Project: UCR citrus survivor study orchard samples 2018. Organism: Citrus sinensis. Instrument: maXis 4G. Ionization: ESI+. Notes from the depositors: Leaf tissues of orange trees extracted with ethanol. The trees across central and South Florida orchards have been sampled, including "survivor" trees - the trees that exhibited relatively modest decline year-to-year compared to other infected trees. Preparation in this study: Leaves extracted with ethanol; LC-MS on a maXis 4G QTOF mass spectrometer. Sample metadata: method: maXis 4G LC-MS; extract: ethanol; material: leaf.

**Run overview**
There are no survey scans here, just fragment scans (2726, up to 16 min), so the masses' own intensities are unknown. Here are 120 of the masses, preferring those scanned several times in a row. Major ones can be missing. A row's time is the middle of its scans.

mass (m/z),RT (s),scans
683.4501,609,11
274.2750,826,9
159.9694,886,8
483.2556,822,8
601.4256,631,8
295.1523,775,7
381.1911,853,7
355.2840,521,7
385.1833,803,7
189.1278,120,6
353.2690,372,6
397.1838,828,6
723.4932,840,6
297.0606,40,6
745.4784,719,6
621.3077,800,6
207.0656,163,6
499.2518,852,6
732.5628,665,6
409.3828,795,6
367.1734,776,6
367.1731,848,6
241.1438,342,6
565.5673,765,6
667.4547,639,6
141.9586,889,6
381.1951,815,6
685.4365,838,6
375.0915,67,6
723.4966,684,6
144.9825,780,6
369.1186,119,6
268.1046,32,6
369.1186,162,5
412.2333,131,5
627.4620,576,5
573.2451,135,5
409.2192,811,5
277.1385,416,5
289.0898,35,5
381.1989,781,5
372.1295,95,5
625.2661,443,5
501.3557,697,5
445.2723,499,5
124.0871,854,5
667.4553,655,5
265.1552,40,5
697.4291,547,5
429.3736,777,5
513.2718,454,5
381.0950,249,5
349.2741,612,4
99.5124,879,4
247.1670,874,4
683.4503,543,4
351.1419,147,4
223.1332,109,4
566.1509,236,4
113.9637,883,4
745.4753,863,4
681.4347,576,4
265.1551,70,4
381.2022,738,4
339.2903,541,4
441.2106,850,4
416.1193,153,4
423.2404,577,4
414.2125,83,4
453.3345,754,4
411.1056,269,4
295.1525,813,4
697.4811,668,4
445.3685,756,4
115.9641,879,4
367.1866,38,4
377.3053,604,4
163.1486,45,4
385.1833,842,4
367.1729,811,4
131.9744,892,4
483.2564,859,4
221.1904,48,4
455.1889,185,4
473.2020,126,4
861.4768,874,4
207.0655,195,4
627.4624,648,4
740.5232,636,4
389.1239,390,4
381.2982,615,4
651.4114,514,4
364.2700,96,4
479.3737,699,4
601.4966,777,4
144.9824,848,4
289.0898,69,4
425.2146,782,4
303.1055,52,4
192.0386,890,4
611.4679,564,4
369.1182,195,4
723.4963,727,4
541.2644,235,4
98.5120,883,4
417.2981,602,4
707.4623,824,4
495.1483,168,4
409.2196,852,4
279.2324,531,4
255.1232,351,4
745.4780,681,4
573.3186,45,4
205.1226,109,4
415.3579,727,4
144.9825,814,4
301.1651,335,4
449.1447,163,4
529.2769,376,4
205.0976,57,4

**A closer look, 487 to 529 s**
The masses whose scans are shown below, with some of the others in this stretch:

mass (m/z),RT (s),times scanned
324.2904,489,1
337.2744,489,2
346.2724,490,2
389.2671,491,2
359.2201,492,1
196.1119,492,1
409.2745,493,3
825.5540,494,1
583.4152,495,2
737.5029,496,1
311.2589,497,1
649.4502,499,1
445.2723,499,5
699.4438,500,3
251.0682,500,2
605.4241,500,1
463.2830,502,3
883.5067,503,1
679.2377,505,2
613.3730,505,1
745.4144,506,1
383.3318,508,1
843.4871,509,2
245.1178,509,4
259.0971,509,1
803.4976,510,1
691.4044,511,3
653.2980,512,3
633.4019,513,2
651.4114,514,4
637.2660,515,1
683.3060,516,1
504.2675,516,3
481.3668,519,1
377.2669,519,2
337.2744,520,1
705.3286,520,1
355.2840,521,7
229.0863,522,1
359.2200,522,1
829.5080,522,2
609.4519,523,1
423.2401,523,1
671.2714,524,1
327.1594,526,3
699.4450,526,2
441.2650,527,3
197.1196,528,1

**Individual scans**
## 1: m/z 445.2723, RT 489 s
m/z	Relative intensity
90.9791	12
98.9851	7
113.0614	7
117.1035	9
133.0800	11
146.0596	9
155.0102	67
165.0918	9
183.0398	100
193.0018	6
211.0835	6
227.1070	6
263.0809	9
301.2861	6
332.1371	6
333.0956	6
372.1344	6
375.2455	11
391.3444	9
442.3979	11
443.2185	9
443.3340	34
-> Ion formula probably C22H41N2O5S+. This scan alone may not settle the call.

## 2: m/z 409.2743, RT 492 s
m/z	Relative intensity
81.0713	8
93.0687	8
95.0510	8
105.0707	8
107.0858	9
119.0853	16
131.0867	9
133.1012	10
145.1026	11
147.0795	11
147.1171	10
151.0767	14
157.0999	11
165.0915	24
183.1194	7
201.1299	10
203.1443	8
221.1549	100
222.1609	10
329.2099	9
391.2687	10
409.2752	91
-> The ion is C27H37O3+.
Peak formulas, by exact mass:
- 105.0707 = C8H9+
- 107.0858 = C8H11+
- 119.0853 = C9H11+
- 131.0867 = C10H11+
- 133.1012 = C10H13+
- 147.1171 = C11H15+
- 165.0915 = C10H13O2+
- 203.1443 = C14H19O+
- 221.1549 = C14H21O2+
- 409.2752 = precursor

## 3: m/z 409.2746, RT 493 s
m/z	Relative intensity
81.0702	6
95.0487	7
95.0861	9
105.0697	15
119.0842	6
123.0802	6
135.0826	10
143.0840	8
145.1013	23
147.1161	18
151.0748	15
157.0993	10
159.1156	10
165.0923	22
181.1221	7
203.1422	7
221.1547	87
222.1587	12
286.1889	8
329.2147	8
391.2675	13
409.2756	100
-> The ion is C27H37O3+. This scan alone may not settle the call.
Peak formulas, by exact mass:
- 81.0702 = C6H9+
- 95.0487 = C6H7O+
- 95.0861 = C7H11+
- 105.0697 = C8H9+
- 123.0802 = C8H11O+
- 145.1013 = C11H13+
- 147.1161 = C11H15+
- 151.0748 = C9H11O2+
- 181.1221 = C11H17O2+
- 221.1547 = C14H21O2+
- 409.2756 = precursor

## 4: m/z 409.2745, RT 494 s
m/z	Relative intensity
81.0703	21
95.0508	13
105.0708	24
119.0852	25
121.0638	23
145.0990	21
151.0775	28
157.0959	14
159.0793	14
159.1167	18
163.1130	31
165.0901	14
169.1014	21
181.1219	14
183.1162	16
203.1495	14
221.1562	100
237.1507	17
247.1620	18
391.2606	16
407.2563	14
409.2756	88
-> C27H37O3+; most likely C27H36O3 as [M+H]+. No structure assigned.

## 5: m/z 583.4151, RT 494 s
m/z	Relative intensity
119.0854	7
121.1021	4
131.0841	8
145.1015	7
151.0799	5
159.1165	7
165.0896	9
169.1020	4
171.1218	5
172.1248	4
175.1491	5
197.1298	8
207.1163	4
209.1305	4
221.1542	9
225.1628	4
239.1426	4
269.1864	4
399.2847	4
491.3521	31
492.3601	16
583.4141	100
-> Ion formula probably C40H55O3+.
Peak formulas, by exact mass:
- 119.0854 = C9H11+
- 121.1021 = C9H13+
- 145.1015 = C11H13+
- 159.1165 = C12H15+
- 169.1020 = C13H13+
- 172.1248 = C13H16+•
- 175.1491 = C13H19+
- 207.1163 = C16H15+
- 221.1542 = C14H21O2+
- 239.1426 = C17H19O+
- 491.3521 = C33H47O3+
- 492.3601 = C33H48O3+•
- 583.4141 = precursor
Structure candidates for C40H54O3 [M+H]+, most likely first:
- Cyclodiadinoxanthin, CC(C#CC1=C(C)CC(O)CC1(C)C)=CC=CC(C)=CC=CC=C(C)C=CC=C(C)C=CC12OC(CC1(C)C)CC2(C)O: 0.09
- Adonixanthin, CC(C=CC=C(C)C=CC1=C(C)CC(O)CC1(C)C)=CC=CC=C(C)C=CC=C(C)C=CC1=C(C)C(=O)C(O)CC1(C)C: 0.08
- CC(C#CC1=C(C)CC(O)CC1(C)C)=CC=CC(C)=CC=CC=C(C)C=CC=C(C)C=CC(=O)C1(C)CC(O)CC1(C)C (in silico): 0.05
- not listed: 0.78

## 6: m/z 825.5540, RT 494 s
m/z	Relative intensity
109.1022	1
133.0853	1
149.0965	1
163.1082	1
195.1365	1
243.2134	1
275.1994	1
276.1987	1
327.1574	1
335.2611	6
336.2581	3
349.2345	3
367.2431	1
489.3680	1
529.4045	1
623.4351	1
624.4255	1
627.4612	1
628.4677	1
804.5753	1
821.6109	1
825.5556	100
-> Small ions: 163.1082 C6H15N2O3+, 149.0965 C10H13O+.

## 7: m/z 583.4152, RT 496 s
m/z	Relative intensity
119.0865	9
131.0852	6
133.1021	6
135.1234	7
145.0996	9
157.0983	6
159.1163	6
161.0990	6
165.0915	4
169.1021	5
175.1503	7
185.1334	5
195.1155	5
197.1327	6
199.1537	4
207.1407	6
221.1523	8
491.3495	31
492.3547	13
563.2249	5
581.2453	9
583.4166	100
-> Ion formula probably C40H55O3+.

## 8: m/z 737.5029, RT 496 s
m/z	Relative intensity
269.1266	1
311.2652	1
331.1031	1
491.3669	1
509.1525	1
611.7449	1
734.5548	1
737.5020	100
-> Ion formula probably C36H74NaO13+. This ion alone may not settle the call.

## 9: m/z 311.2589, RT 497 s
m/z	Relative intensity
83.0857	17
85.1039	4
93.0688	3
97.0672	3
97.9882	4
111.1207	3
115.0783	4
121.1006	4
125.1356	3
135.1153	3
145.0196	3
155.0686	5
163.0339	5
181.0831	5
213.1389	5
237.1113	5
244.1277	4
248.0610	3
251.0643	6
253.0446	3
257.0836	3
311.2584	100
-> Ion formula probably C19H35O3+.

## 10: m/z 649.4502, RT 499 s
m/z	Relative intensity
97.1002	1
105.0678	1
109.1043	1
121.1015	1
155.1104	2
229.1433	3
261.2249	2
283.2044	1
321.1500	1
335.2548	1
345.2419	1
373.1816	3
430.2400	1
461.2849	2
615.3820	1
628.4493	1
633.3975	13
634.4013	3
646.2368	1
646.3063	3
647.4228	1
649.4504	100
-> Ion formula probably C32H66NaO11+. This ion alone may not settle the call.

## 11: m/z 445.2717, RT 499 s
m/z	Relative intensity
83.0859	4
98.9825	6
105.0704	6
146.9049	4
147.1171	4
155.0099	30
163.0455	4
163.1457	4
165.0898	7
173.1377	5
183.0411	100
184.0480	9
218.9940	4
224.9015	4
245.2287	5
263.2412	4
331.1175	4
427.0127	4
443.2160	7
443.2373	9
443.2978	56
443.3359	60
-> The ion is C23H42O6P+. This ion alone may not settle the call.
Peak formulas, by exact mass:
- 105.0704 = C8H9+
- 147.1171 = C11H15+
- 155.0099 = C3H8O5P+
- 183.0411 = C5H12O5P+

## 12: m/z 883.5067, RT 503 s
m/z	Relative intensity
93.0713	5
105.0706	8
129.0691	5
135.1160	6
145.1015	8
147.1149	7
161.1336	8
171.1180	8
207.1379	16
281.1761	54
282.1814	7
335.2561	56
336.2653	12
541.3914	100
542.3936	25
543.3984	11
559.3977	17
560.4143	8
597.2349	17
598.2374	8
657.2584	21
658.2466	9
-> Small ions: 145.1015 C11H13+, 105.0706 C8H9+.

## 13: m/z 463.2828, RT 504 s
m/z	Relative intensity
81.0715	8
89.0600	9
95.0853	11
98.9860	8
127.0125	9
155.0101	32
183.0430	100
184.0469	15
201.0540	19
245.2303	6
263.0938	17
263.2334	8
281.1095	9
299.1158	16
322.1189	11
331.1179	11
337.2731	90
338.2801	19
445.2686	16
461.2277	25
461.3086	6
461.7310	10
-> The ion is C23H44O7P+. This scan alone may not settle the call.

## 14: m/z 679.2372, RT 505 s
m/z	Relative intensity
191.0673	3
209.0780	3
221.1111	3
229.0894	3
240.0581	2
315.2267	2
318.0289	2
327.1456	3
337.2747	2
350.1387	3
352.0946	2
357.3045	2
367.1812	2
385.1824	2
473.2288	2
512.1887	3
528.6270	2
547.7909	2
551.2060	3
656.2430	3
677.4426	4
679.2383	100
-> Ion formula probably C35H36N4NaO9+. This ion alone may not settle the call.
Peak formulas, by exact mass:
- 229.0894 = C17H11N+•
- 327.1456 = C17H19N4O3+
- 350.1387 = C21H20NO4+
- 512.1887 = C25H31NNaO9+
- 679.2383 = precursor

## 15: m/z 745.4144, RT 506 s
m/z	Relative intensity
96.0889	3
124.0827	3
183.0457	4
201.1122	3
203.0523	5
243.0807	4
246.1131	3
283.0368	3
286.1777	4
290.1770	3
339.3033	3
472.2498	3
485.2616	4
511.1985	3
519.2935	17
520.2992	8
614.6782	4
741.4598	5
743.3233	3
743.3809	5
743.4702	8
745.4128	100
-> Ion formula probably C39H62NaO12+.

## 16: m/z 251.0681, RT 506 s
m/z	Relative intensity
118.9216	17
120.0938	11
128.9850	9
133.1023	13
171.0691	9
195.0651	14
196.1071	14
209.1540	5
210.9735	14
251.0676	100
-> Ion formula probably C14H12NaO3+. This scan alone may not settle the call.

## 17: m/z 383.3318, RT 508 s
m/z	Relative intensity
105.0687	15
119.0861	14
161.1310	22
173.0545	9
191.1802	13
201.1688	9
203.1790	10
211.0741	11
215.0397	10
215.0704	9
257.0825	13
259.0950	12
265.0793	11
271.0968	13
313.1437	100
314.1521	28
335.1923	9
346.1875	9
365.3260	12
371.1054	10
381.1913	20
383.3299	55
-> Ion formula probably C27H43O+. This scan alone may not settle the call. Some main peaks are unassigned, so the spectrum may be mixed.

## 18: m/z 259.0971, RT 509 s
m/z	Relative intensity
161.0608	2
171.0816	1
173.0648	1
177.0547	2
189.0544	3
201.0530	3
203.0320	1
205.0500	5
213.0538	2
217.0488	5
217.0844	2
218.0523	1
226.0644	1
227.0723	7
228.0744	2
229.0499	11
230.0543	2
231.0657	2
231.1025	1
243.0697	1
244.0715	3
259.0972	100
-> Ion formula probably C15H15O4+. Possibly formed in the source.
Peak formulas, by exact mass:
- 161.0608 = C10H9O2+
- 171.0816 = C12H11O+
- 177.0547 = C10H9O3+
- 189.0544 = C11H9O3+
- 205.0500 = C11H9O4+
- 217.0488 = C12H9O4+
- 229.0499 = C13H9O4+
- 231.0657 = C13H11O4+
- 231.1025 = C14H15O3+
- 259.0972 = precursor

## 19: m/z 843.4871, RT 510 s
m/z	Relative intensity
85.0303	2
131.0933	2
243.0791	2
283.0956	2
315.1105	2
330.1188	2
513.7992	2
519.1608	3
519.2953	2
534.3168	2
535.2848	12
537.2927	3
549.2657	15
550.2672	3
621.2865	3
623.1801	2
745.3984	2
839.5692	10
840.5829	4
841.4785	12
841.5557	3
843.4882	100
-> Ion formula probably C45H72NaO13+. This scan alone may not settle the call.

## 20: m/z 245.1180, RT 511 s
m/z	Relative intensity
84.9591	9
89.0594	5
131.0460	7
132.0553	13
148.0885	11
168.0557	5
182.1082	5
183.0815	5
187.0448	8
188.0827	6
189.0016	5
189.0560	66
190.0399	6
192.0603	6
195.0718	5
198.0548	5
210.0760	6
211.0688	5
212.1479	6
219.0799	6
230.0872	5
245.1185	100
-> Ion formula probably C15H17O3+.

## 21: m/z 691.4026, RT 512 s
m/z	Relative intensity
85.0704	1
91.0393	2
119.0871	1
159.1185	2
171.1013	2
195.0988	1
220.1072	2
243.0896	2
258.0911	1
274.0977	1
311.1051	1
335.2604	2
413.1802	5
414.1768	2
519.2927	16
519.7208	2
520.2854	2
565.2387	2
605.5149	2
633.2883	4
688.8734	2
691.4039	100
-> Ion formula probably C36H60NaO11+. This scan alone may not settle the call.
Peak formulas, by exact mass:
- 91.0393 = C3H7O3+
- 171.1013 = C9H15O3+
- 195.0988 = C9H16NaO3+
- 519.2927 = C27H44NaO8+
- 691.4039 = precursor

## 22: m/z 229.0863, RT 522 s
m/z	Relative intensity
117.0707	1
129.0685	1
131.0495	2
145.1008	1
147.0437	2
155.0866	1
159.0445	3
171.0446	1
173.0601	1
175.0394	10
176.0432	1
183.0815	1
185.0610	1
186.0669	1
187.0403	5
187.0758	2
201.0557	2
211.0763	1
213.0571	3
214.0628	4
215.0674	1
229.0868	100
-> C14H13O3+; most likely C14H12O3 as [M+H]+. No structure assigned.
Peak formulas, by exact mass:
- 117.0707 = C9H9+
- 131.0495 = C9H7O+
- 145.1008 = C11H13+
- 147.0437 = C9H7O2+
- 155.0866 = C12H11+
- 159.0445 = C10H7O2+
- 171.0446 = C11H7O2+
- 173.0601 = C11H9O2+
- 175.0394 = C10H7O3+
- 183.0815 = C13H11O+
- 187.0758 = C12H11O2+
- 201.0557 = C12H9O3+
- 211.0763 = C14H11O2+
- 214.0628 = C13H10O3+•
- 229.0868 = precursor
Structure candidates for C14H12O3 [M+H]+, most likely first:
- Seselin, CC1(C)C=Cc2c(ccc3ccc(=O)oc23)O1: 0.19
- Xanthyletin, CC1(C)C=Cc2cc3ccc(=O)oc3cc2O1: 0.11
- not listed: 0.70

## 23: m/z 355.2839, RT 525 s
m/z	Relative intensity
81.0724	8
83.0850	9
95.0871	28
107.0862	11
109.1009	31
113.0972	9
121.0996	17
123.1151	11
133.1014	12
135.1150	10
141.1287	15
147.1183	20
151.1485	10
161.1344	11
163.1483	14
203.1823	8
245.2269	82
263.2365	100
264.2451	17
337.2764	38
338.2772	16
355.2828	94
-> C21H39O4+; most likely C21H38O4 as [M+H]+. No structure assigned. Likely class: Fatty Acyls.
Peak formulas, by exact mass:
- 83.0850 = C6H11+
- 107.0862 = C8H11+
- 109.1009 = C8H13+
- 113.0972 = C7H13O+
- 133.1014 = C10H13+
- 151.1485 = C11H19+
- 163.1483 = C12H19+
- 245.2269 = C18H29+
- 263.2365 = C18H31O+
- 355.2828 = precursor

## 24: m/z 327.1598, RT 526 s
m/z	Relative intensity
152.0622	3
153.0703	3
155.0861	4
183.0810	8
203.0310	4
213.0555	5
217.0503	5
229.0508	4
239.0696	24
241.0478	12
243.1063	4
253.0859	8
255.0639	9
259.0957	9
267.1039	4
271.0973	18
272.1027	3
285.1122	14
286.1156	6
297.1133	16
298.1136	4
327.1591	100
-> C20H23O4+; most likely C20H22O4 as [M+H]+. No structure assigned.
Peak formulas, by exact mass:
- 152.0622 = C12H8+•
- 153.0703 = C12H9+
- 155.0861 = C12H11+
- 183.0810 = C13H11O+
- 213.0555 = C13H9O3+
- 217.0503 = C12H9O4+
- 239.0696 = C15H11O3+
- 253.0859 = C16H13O3+
- 271.0973 = C16H15O4+
- 285.1122 = C17H17O4+
- 297.1133 = C18H17O4+
- 327.1591 = precursor
Structure candidates for C20H22O4 [M+H]+, most likely first:
- Dentatin, C=CC(C)(C)c1c2c(c(OC)c3ccc(=O)oc13)C=CC(C)(C)O2: 0.29
- C=CC(C)(C)c1c(OC)c2c(c3ccc(=O)oc13)OC(C)(C)C=C2: 0.17
- not listed: 0.54

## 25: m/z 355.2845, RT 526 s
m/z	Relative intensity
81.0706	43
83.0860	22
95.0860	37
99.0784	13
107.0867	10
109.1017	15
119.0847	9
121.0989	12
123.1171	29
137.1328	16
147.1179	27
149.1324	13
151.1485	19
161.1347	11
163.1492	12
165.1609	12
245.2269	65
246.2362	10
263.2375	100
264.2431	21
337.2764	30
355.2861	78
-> [M+H]+ of C21H38O4. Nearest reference: MG 18:2; the fit is partial.
Peak formulas, by exact mass:
- 81.0706 = C6H9+
- 83.0860 = C6H11+
- 95.0860 = C7H11+
- 109.1017 = C8H13+
- 123.1171 = C9H15+
- 137.1328 = C10H17+
- 147.1179 = C11H15+
- 149.1324 = C11H17+
- 151.1485 = C11H19+
- 163.1492 = C12H19+
- 245.2269 = C18H29+
- 263.2375 = C18H31O+
- 355.2861 = precursor

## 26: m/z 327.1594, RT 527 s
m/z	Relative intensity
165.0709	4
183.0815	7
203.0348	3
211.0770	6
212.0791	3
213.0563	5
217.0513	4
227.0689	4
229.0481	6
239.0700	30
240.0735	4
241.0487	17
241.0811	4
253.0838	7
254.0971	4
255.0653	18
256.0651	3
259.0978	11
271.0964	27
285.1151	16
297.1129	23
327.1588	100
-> C20H23O4+; most likely C20H22O4 as [M+H]+. No structure assigned.
Peak formulas, by exact mass:
- 165.0709 = C13H9+
- 183.0815 = C13H11O+
- 203.0348 = C11H7O4+
- 239.0700 = C15H11O3+
- 255.0653 = C15H11O4+
- 271.0964 = C16H15O4+
- 297.1129 = C18H17O4+
- 327.1588 = precursor
Structure candidates for C20H22O4 [M+H]+, most likely first:
- Dentatin, C=CC(C)(C)c1c2c(c(OC)c3ccc(=O)oc13)C=CC(C)(C)O2: 0.29
- C=CC(C)(C)c1c(OC)c2c(c3ccc(=O)oc13)OC(C)(C)C=C2: 0.17
- not listed: 0.54

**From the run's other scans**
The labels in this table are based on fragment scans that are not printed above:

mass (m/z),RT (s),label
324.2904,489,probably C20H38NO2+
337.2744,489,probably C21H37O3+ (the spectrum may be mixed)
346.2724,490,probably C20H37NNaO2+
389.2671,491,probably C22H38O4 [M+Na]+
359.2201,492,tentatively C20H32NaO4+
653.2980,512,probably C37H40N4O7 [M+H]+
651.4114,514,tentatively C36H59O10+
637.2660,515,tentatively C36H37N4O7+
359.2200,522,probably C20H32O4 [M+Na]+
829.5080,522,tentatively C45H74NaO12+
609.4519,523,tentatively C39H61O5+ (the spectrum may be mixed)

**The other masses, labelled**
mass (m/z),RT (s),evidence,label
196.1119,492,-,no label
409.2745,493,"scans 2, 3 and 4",probably C27H36O3 [M+H]+
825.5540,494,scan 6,no label
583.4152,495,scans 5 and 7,tentatively C40H55O3+
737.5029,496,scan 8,tentatively C36H74NaO13+
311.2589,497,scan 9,tentatively C19H35O3+
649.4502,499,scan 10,tentatively C32H66NaO11+
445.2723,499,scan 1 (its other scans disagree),tentatively C22H41N2O5S+
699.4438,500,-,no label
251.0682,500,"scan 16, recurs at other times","tentatively C14H12NaO3+ (perhaps background, or a peak's tail)"
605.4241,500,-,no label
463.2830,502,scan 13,probably C23H44O7P+
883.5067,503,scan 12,no label
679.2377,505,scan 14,tentatively C35H36N4NaO9+
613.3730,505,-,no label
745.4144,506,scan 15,tentatively C39H62NaO12+
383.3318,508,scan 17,tentatively C27H43O+ (the spectrum may be mixed)
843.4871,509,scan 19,tentatively C45H72NaO13+
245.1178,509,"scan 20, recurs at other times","tentatively C15H17O3+ (perhaps background, or a peak's tail)"
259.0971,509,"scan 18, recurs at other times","tentatively C15H15O4+ (perhaps background, or a peak's tail)"
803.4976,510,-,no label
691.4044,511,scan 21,tentatively C36H60NaO11+
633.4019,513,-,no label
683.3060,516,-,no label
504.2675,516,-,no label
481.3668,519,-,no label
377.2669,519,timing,probably [M+Na]+ of the molecule that gives 355.2840 (tentatively MG 18:2 or an isomer)
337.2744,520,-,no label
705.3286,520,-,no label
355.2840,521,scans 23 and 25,"tentatively MG 18:2 or an isomer, C21H38O4 [M+H]+"
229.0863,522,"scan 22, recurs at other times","probably C14H12O3 [M+H]+ (perhaps background, or a peak's tail)"
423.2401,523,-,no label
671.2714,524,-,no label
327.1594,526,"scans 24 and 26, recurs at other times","probably C20H22O4 [M+H]+ (perhaps background, or a peak's tail)"
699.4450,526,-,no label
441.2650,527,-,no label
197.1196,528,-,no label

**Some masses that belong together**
- At 521 s, 2 masses probably come from one molecule, tentatively MG 18:2 or an isomer (C21H38O4): 355.2840 [M+H]+ and 377.2669 [M+Na]+.